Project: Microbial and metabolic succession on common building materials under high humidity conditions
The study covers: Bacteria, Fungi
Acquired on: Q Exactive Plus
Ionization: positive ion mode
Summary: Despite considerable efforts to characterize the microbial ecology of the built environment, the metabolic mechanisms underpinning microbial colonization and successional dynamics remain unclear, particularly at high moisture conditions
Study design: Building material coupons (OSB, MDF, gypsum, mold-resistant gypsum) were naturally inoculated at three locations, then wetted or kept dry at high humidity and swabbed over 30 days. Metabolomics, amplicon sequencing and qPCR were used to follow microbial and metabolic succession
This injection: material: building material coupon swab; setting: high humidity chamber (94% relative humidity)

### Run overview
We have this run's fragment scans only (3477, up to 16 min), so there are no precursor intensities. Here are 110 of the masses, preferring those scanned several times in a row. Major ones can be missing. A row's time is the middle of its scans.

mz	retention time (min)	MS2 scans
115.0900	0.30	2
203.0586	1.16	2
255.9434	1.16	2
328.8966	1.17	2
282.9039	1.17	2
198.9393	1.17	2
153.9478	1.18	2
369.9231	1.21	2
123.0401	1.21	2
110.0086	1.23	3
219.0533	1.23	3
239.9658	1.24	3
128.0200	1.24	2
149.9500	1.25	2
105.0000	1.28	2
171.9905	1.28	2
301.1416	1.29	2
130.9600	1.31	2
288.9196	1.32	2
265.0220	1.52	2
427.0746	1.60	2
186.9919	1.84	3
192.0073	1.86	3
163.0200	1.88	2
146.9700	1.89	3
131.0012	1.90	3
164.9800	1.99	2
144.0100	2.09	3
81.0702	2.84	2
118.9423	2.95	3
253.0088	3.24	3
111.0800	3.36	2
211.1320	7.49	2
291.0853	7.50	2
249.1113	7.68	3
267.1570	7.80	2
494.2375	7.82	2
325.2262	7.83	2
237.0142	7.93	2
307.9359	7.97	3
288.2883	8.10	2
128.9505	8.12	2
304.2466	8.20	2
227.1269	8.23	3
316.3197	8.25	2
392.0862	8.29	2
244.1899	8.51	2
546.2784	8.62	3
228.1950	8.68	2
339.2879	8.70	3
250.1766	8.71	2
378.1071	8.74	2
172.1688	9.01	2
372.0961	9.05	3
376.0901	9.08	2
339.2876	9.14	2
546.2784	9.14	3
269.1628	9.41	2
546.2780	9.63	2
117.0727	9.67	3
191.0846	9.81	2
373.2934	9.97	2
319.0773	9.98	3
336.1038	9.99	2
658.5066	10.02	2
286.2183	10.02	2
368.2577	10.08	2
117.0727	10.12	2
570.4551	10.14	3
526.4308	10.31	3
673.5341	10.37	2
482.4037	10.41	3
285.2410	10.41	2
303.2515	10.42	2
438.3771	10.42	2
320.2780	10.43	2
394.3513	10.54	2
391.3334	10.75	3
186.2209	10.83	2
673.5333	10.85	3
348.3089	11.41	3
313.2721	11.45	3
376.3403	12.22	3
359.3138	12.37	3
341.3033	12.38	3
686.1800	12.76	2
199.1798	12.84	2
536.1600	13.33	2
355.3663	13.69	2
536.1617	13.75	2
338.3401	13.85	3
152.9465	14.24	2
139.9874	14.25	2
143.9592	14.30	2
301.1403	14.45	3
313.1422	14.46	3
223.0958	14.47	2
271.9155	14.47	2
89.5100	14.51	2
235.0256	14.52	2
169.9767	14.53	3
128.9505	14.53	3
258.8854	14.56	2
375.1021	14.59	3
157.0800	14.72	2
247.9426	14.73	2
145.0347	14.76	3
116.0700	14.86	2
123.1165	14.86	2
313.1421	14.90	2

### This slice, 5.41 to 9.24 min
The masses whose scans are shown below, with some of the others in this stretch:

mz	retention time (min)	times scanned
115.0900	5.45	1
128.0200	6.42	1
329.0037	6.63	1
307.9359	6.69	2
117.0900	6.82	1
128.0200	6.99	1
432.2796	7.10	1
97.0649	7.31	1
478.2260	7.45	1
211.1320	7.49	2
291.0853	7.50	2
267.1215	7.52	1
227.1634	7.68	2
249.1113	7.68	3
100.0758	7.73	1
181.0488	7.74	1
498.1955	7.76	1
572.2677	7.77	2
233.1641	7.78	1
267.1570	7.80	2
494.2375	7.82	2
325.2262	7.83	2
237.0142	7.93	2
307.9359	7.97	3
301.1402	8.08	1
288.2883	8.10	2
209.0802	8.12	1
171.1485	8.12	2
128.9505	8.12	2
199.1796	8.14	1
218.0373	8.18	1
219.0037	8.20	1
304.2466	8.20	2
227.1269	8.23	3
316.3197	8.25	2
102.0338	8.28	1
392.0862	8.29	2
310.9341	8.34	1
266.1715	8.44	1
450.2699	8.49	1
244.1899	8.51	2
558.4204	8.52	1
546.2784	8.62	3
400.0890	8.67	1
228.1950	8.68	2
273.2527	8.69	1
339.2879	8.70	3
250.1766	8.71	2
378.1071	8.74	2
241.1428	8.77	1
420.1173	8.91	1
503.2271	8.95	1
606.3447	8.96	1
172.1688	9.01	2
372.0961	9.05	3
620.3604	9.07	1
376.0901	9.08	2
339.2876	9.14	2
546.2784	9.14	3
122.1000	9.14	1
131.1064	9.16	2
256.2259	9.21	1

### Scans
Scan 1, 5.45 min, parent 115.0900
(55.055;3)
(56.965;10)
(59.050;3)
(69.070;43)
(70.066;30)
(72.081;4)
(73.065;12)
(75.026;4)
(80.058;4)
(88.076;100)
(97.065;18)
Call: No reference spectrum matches. No confident formula.

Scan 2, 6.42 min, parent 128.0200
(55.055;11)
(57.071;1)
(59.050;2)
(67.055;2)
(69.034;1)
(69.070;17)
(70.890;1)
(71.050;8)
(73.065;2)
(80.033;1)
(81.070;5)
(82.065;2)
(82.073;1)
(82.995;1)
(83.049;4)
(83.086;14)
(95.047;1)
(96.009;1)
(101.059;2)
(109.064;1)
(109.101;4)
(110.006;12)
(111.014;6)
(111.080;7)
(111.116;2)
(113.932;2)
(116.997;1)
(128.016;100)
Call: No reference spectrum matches. No confident formula.

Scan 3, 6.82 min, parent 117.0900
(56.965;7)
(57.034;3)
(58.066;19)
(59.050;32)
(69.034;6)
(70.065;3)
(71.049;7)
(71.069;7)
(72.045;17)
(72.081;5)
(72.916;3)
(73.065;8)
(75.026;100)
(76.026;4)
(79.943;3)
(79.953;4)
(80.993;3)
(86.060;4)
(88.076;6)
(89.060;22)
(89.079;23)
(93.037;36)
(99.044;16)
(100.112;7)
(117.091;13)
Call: Likely formula C6H12O2 ([M+H]+, ion C6H13O2+). Much of the strong signal is not assigned to this ion.

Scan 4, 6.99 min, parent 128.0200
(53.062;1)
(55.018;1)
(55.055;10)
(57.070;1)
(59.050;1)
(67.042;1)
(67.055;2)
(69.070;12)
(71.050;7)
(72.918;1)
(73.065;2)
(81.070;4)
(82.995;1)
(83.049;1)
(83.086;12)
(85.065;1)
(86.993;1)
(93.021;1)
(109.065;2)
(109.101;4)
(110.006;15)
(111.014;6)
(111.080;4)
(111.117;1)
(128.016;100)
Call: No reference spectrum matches. No confident formula.

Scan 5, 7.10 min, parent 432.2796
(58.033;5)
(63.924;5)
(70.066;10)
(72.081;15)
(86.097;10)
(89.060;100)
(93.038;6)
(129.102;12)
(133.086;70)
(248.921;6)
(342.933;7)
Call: Tentative composition C18H42NO10+.
Fragment ions: m/z 70.066 C4H8N+; m/z 72.081 C4H10N+; m/z 86.097 C5H12N+; m/z 89.060 C4H9O2+; m/z 133.086 C6H13O3+

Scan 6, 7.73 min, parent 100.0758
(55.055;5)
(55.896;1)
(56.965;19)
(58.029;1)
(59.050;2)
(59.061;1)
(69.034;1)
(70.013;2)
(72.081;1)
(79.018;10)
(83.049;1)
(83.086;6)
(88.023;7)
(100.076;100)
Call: Tentative composition C5H10NO+. This spectrum alone may not be enough to confirm it.

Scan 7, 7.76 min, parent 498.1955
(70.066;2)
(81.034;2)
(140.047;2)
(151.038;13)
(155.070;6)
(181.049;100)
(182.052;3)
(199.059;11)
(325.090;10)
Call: Likely formula C23H28O11 ([M+NH4]+, ion C23H32NO11+). Likely class: Tannins.
Structure candidates for C23H28O11 [M+NH4]+, most likely first: COc1cc(C(=O)OCC2OC(Oc3cc(C)c(O)cc3C)C(O)C(O)C2O)cc(OC)c1O 0.07; COc1cc(C(=O)OCC2OC(OCCc3ccc(O)cc3)C(O)C(O)C2O)cc(OC)c1O 0.03; other 0.90
Fragment ions: m/z 151.038 C8H7O3+; m/z 155.070 C8H11O3+; m/z 181.049 C9H9O4+; m/z 199.059 C9H11O5+; m/z 325.090 C15H17O8+

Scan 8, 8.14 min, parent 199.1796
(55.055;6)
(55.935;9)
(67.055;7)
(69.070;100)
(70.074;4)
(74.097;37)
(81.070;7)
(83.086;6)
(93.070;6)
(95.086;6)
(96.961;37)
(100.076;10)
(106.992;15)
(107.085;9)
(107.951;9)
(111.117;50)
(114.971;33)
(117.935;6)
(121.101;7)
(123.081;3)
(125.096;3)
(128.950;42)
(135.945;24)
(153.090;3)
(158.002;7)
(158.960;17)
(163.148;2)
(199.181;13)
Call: Tentative composition C11H23N2O+. This spectrum alone may not be enough to confirm it.
Structure candidates for C11H22N2O [M+H]+, most likely first: 3-cyclohexyl-1,1-diethylurea, CCN(CC)C(=O)NC1CCCCC1 0.17; other 0.83
Fragment ions: m/z 55.055 C4H7+; m/z 67.055 C5H7+; m/z 69.070 C5H9+; m/z 74.097 C4H12N+; m/z 81.070 C6H9+; m/z 83.086 C6H11+; m/z 93.070 C7H9+; m/z 95.086 C7H11+; m/z 100.076 C5H10NO+ (C6H13N lost); m/z 107.085 C8H11+; m/z 111.117 C8H15+ (C3H8N2O lost); m/z 121.101 C9H13+; m/z 199.181 C11H23N2O+ (precursor)

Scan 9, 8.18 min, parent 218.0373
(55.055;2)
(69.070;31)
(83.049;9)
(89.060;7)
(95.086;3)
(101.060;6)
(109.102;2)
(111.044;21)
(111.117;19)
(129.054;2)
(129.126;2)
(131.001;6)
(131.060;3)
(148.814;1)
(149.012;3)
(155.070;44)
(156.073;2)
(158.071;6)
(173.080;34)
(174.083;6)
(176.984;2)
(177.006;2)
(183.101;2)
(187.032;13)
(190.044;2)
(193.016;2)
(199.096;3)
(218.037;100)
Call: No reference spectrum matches. No confident formula.

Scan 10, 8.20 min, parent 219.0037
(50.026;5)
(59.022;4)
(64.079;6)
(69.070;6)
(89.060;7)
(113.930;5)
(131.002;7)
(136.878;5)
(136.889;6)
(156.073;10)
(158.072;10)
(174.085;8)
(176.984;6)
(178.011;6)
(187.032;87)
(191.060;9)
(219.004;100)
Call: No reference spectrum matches. No confident formula.

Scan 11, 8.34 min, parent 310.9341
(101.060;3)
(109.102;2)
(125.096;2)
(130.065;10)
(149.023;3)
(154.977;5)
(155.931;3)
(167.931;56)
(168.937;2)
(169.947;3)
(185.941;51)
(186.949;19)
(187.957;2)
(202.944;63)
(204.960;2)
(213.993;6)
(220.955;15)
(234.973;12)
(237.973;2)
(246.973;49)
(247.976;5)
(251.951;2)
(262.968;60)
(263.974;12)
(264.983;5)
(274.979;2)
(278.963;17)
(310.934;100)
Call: Likely inorganic or metal-containing ion.

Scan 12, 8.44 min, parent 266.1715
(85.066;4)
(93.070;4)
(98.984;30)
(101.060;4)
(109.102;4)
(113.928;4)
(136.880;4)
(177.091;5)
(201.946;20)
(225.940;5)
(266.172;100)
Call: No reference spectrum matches. No confident formula. By mass alone: 109.102 C8H13+.

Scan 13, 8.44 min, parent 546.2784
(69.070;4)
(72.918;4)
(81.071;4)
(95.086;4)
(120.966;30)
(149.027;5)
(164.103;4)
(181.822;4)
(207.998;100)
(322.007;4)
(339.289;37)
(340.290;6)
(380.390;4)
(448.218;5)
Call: Probably LPS 18:1, C24H46NO9P, as [M+Na]+.
Fragment ions: m/z 95.086 C7H11+; m/z 207.998 C3H8NNaO6P+

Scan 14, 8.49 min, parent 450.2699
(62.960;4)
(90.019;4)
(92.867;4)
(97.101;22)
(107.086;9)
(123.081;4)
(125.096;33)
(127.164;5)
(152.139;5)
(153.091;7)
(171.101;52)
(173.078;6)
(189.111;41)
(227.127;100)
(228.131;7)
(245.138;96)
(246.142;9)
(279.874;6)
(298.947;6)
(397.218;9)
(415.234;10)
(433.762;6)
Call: Tentative composition C21H40NO9+.
Fragment ions: m/z 97.101 C7H13+; m/z 107.086 C8H11+; m/z 123.081 C8H11O+; m/z 125.096 C8H13O+; m/z 153.091 C9H13O2+; m/z 171.101 C9H15O3+; m/z 189.111 C9H17O4+; m/z 227.127 C12H19O4+; m/z 245.138 C12H21O5+; m/z 397.218 C21H33O7+ (2 H2O + NH3 lost); m/z 415.234 C21H35O8+ (H2O + NH3 lost)

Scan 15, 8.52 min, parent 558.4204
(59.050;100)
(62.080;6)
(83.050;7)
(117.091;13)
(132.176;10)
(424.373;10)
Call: Likely PPG (9), CC(O)COC(C)COC(C)COC(C)COC(C)COC(C)COC(C)COC(C)COC(C)CO (C27H56O10, [M+NH4]+). A better scan would help confirm this.
Structure candidates for C27H56O10 [M+NH4]+, most likely first: PPG (9), CC(O)COC(C)COC(C)COC(C)COC(C)COC(C)COC(C)COC(C)COC(C)CO 0.80; other 0.20
Fragment ions: m/z 59.050 C3H7O+; m/z 83.050 C5H7O+; m/z 117.091 C6H13O2+

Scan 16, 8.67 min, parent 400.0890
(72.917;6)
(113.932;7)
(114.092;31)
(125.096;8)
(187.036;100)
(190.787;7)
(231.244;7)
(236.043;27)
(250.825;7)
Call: Likely formula C20H15N3O5 ([M+Na]+, ion C20H15N3NaO5+). This ion alone may not settle the call.

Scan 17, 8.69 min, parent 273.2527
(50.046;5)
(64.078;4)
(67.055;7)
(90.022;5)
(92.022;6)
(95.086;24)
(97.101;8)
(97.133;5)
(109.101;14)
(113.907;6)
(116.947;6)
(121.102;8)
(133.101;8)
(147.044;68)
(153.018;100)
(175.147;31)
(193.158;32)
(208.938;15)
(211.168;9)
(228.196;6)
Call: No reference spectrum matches. No confident formula. By mass alone: 109.101 C8H13+, 97.101 C7H13+, 67.055 C5H7+.

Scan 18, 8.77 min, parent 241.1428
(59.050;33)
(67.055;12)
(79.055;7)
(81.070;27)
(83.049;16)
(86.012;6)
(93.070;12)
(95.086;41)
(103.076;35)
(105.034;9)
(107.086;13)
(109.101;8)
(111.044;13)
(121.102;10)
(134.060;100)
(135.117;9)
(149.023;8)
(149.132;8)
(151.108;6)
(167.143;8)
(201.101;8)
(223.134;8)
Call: Tentative composition C13H21O4+.
Fragment ions: m/z 59.050 C3H7O+; m/z 67.055 C5H7+; m/z 79.055 C6H7+; m/z 81.070 C6H9+; m/z 83.049 C5H7O+; m/z 93.070 C7H9+; m/z 95.086 C7H11+; m/z 103.076 C5H11O2+; m/z 105.034 C7H5O+; m/z 107.086 C8H11+; m/z 109.101 C8H13+; m/z 111.044 C6H7O2+; m/z 121.102 C9H13+; m/z 135.117 C10H15+; m/z 149.132 C11H17+ (C2H4O4 lost); m/z 167.143 C11H19O+ (C2H2O3 lost); m/z 223.134 C13H19O3+ (H2O lost)

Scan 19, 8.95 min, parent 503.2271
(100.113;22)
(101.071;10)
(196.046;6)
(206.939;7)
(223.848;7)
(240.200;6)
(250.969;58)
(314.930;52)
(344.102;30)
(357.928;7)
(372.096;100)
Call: Tentative composition C27H35O9+. This ion alone may not settle the call. Much of the strong signal is not assigned to this ion.

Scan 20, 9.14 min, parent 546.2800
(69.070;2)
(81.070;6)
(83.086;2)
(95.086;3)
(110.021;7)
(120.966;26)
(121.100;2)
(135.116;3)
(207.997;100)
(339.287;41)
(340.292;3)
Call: Probably LPS 18:1, C24H46NO9P, as [M+Na]+.
Fragment ions: m/z 81.070 C6H9+; m/z 110.021 C3H5NNaO2+; m/z 207.997 C3H8NNaO6P+

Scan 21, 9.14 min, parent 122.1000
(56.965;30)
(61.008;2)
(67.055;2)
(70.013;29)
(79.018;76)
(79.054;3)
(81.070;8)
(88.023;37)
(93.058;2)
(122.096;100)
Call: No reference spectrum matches. No confident formula.

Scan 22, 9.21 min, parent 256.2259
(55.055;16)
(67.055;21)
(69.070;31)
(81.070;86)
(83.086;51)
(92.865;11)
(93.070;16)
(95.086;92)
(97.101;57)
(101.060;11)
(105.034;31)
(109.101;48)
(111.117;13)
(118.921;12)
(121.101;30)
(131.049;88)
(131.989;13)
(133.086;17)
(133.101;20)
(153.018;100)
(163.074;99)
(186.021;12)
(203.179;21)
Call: Tentative composition C15H30NO2+. A better scan would help confirm this.
Fragment ions: m/z 55.055 C4H7+; m/z 67.055 C5H7+; m/z 69.070 C5H9+; m/z 81.070 C6H9+; m/z 83.086 C6H11+; m/z 93.070 C7H9+; m/z 95.086 C7H11+; m/z 97.101 C7H13+; m/z 101.060 C5H9O2+; m/z 109.101 C8H13+; m/z 111.117 C8H15+; m/z 121.101 C9H13+; m/z 133.101 C10H13+; m/z 203.179 C15H23+ (2 H2O + NH3 lost)

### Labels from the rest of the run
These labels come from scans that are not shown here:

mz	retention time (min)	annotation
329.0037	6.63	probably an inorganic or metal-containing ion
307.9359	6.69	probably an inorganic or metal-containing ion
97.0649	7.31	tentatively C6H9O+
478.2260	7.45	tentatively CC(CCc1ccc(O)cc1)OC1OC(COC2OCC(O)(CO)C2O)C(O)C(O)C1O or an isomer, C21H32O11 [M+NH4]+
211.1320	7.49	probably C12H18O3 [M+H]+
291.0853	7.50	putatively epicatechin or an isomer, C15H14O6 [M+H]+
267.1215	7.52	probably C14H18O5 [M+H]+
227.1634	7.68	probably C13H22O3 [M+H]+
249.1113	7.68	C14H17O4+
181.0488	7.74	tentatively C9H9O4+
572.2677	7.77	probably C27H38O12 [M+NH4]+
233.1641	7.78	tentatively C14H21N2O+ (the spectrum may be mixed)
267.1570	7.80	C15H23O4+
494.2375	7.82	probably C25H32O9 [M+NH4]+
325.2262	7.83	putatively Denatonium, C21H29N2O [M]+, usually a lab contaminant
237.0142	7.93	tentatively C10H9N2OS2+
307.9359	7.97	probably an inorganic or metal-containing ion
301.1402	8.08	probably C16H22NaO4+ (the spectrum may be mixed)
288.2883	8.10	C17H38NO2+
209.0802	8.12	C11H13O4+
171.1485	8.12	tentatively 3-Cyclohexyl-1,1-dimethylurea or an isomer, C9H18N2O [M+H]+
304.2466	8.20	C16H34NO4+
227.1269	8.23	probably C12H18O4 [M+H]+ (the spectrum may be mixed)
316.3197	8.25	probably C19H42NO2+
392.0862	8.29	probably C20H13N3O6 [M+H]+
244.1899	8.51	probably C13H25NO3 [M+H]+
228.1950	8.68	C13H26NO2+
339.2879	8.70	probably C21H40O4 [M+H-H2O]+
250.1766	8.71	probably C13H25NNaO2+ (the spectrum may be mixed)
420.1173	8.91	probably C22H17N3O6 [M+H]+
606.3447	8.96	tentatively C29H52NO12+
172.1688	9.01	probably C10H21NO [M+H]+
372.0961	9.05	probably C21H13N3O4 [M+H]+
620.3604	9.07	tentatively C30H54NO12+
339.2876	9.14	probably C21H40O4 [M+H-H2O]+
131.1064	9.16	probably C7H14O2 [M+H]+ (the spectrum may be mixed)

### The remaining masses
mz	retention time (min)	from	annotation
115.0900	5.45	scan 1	not assigned
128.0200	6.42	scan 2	not assigned
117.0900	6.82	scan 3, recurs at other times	probably C6H12O2 [M+H]+ (the spectrum may be mixed) (perhaps background, or a peak's tail)
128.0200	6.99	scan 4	not assigned
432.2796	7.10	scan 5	tentatively C18H42NO10+
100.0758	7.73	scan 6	tentatively C5H10NO+
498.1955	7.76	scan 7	probably C23H28O11 [M+NH4]+
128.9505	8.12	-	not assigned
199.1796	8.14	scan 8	tentatively C11H23N2O+
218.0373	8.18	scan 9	not assigned
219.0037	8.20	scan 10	not assigned
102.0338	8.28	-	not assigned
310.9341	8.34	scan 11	probably an inorganic or metal-containing ion
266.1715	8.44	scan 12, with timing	probably [M+Na]+ of the molecule that gives 244.1899 (C13H25NO3)
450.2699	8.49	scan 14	tentatively C21H40NO9+
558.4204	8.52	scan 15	likely PPG (9), C27H56O10 [M+NH4]+, usually a lab contaminant
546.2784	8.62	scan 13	likely LPS 18:1, C24H46NO9P [M+Na]+
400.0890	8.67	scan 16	probably C20H15N3O5 [M+Na]+
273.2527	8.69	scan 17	not assigned
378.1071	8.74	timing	probably [M+H]+ of the molecule that gives 400.0890 (C20H15N3O5)
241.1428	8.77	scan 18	tentatively C13H21O4+
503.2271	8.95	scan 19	tentatively C27H35O9+ (the spectrum may be mixed)
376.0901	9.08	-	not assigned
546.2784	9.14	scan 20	likely LPS 18:1, C24H46NO9P [M+Na]+
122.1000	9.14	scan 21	not assigned
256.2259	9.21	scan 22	tentatively C15H30NO2+

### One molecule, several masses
- At 8.51 min, 2 masses probably come from one molecule, C13H25NO3: 244.1899 [M+H]+ and 266.1715 [M+Na]+.
- At 8.67 min, 2 masses probably come from one molecule, C20H15N3O5: 400.0890 [M+Na]+ and 378.1071 [M+H]+.